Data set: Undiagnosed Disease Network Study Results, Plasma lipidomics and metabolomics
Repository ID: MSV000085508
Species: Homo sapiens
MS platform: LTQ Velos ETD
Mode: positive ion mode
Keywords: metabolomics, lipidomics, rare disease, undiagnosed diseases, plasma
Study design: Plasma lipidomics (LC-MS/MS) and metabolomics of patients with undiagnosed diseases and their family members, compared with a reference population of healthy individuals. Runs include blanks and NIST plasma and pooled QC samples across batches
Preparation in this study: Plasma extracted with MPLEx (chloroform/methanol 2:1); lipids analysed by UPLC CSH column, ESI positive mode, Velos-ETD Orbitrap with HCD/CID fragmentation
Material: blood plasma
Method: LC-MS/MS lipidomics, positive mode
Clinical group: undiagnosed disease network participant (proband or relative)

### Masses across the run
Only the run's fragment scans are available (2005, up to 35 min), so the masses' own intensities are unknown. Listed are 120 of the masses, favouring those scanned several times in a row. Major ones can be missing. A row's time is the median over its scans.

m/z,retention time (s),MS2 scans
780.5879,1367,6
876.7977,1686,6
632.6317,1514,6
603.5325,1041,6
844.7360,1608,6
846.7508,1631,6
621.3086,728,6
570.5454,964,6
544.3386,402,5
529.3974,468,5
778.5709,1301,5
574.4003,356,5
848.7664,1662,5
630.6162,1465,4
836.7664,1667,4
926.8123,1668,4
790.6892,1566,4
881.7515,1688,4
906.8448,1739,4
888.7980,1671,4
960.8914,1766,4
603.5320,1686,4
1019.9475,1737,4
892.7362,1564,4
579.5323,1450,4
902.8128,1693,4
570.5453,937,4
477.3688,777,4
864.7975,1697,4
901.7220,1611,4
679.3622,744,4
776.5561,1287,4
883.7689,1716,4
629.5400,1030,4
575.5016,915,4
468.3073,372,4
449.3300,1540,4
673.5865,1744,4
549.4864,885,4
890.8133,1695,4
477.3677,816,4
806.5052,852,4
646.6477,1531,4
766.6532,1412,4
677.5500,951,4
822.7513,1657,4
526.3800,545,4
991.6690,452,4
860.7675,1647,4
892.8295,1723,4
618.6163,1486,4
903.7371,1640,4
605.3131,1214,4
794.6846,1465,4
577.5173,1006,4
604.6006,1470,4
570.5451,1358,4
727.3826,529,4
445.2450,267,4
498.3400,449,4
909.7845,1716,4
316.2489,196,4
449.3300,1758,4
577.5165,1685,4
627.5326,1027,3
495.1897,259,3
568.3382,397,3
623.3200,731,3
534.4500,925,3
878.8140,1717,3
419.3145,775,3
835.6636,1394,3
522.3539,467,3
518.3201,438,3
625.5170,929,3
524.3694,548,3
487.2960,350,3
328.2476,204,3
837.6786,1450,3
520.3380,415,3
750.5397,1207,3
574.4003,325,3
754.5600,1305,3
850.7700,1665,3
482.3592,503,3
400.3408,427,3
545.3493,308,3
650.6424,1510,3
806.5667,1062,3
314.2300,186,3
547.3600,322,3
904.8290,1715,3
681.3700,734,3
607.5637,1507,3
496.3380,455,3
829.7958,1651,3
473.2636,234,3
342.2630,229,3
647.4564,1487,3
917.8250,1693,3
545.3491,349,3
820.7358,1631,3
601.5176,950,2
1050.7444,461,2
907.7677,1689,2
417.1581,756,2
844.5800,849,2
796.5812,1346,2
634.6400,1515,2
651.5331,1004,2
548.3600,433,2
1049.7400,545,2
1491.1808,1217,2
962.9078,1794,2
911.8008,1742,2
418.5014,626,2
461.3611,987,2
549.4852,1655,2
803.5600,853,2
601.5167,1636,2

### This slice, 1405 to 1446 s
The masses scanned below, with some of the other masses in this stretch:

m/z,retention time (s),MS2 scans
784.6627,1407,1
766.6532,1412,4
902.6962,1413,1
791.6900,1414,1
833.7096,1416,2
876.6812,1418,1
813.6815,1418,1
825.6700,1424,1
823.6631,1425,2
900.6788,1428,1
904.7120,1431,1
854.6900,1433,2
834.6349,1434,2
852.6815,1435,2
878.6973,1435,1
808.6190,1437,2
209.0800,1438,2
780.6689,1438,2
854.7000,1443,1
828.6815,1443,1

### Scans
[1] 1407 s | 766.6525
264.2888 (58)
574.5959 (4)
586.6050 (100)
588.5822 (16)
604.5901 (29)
C46H88NO7+; most likely C46H89NO8 as [M+H-H2O]+. No structure assigned. This scan alone may not settle the call. Confidence 0.92.

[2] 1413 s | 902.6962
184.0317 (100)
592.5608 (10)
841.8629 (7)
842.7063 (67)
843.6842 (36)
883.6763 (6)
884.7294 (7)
A weak lead: PC O-46:7, C54H96NO7P, [M+H]+. This scan alone may not settle the call. Confidence 0.67.
Annotated peaks: 843.6842: C52H94NO5P+•

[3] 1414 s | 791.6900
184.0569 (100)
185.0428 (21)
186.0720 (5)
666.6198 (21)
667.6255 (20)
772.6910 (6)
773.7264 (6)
Ion formula probably C45H94N2O6P+. What was isolated is the M+2 isotope of that ion.

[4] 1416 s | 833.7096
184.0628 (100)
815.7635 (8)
Ion formula probably C47H98N2O7P+. This scan alone may not settle the call.

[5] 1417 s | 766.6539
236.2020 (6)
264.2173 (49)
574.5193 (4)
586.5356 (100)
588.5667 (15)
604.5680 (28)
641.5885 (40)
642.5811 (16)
The ion is C46H88NO7+. This scan alone may not settle the call.

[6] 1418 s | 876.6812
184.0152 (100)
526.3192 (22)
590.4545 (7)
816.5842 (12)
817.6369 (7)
Likely the lipid PC O-44:6 (C52H94NO7P, [M+H]+). This scan alone may not settle the call. Confidence 0.71.
Annotated peaks: 184.0152: C7H7NO3P+ | 590.4545: C32H65NO6P+

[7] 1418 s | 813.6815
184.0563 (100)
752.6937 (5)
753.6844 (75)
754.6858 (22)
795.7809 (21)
Ion formula probably C47H94N2O6P+. This scan alone may not settle the call. Much of the strong signal is not assigned to this ion.

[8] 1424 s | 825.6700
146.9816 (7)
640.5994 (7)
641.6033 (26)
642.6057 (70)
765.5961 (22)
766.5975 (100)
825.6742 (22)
Ion formula probably C46H93N2NaO6P+. What was isolated is the M+2 isotope of that ion. Confidence 0.51.

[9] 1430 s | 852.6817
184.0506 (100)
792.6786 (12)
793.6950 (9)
Ion formula probably C50H95NO7P+. This scan alone may not settle the call. Confidence 0.68.
Annotated peaks: 184.0506: C12H8O2+•

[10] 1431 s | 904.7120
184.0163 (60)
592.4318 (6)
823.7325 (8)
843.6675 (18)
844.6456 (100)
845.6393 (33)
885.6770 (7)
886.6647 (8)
Ion formula probably C54H99NO7P+. This scan alone may not settle the call.

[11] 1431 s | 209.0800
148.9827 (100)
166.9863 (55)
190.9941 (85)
The ion is C11H13O4+. This scan alone may not settle the call. Much of the strong signal is not assigned to this ion.

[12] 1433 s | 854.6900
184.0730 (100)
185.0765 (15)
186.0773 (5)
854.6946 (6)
Likely the lipid PC O-42:4 (C50H94NO7P, [M+H]+). What was isolated is the M+2 isotope of that ion. Confidence 0.74.

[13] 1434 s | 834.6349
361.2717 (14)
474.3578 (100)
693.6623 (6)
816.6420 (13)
Ion formula probably C49H89NO7P+. Confidence 0.61.
Annotated peaks: 361.2717: C23H37O3+ | 474.3578: C29H48NO4+

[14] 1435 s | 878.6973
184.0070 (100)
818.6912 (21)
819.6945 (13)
Ion formula probably C52H97NO7P+. This scan alone may not settle the call. Confidence 0.77.
Annotated peaks: 818.6912: C51H95O5P+• | 819.6945: C51H96O5P+

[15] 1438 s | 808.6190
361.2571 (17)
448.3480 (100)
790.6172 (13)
The ion is C47H87NO7P+. This scan alone may not settle the call.

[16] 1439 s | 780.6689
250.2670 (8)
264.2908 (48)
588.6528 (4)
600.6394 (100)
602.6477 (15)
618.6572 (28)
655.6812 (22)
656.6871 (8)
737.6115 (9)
The ion is C47H90NO7+. This scan alone may not settle the call.

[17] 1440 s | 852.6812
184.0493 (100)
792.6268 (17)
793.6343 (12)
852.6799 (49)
Likely the lipid PC O-42:4 (C50H94NO7P, [M+H]+). This scan alone may not settle the call. Confidence 0.77.
Annotated peaks: 792.6268: C47H87NO6P+ | 793.6343: C47H88NO6P+• | 852.6799: C50H95NO7P+ (precursor)

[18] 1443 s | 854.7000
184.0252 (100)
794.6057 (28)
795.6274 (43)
Ion formula probably C50H97NO7P+. This scan alone may not settle the call.

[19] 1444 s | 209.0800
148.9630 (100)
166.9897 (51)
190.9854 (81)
Likely siloxane background ion. This scan alone may not settle the call. Confidence 0.93.

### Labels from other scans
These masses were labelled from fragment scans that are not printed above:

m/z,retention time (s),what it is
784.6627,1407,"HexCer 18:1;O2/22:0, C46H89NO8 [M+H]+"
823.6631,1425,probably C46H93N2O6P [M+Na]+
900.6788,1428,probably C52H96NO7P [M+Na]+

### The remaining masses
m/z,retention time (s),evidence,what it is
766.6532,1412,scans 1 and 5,probably C46H89NO8 [M+H-H2O]+
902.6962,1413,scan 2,"tentatively PC O-46:7, C54H96NO7P [M+H]+"
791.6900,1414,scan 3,perhaps an isotope peak of C45H94N2O6P+
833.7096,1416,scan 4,tentatively C47H98N2O7P+
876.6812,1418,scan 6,"likely PC O-44:6, C52H94NO7P [M+H]+"
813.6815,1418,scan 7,tentatively C47H94N2O6P+ (the spectrum may be mixed)
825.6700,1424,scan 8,perhaps an isotope peak of C46H93N2NaO6P+
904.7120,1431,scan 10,tentatively C54H99NO7P+
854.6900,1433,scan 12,perhaps an isotope peak of C50H95NO7P+
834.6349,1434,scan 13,tentatively C49H89NO7P+
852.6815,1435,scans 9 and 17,"likely PC O-42:4, C50H94NO7P [M+H]+"
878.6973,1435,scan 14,tentatively C52H97NO7P+
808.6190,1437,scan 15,probably C47H87NO7P+
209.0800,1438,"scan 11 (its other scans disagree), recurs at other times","probably C11H13O4+ (the spectrum may be mixed) (perhaps background, or a peak's tail)"
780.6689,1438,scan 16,probably C47H90NO7+
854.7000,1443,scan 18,tentatively C50H97NO7P+
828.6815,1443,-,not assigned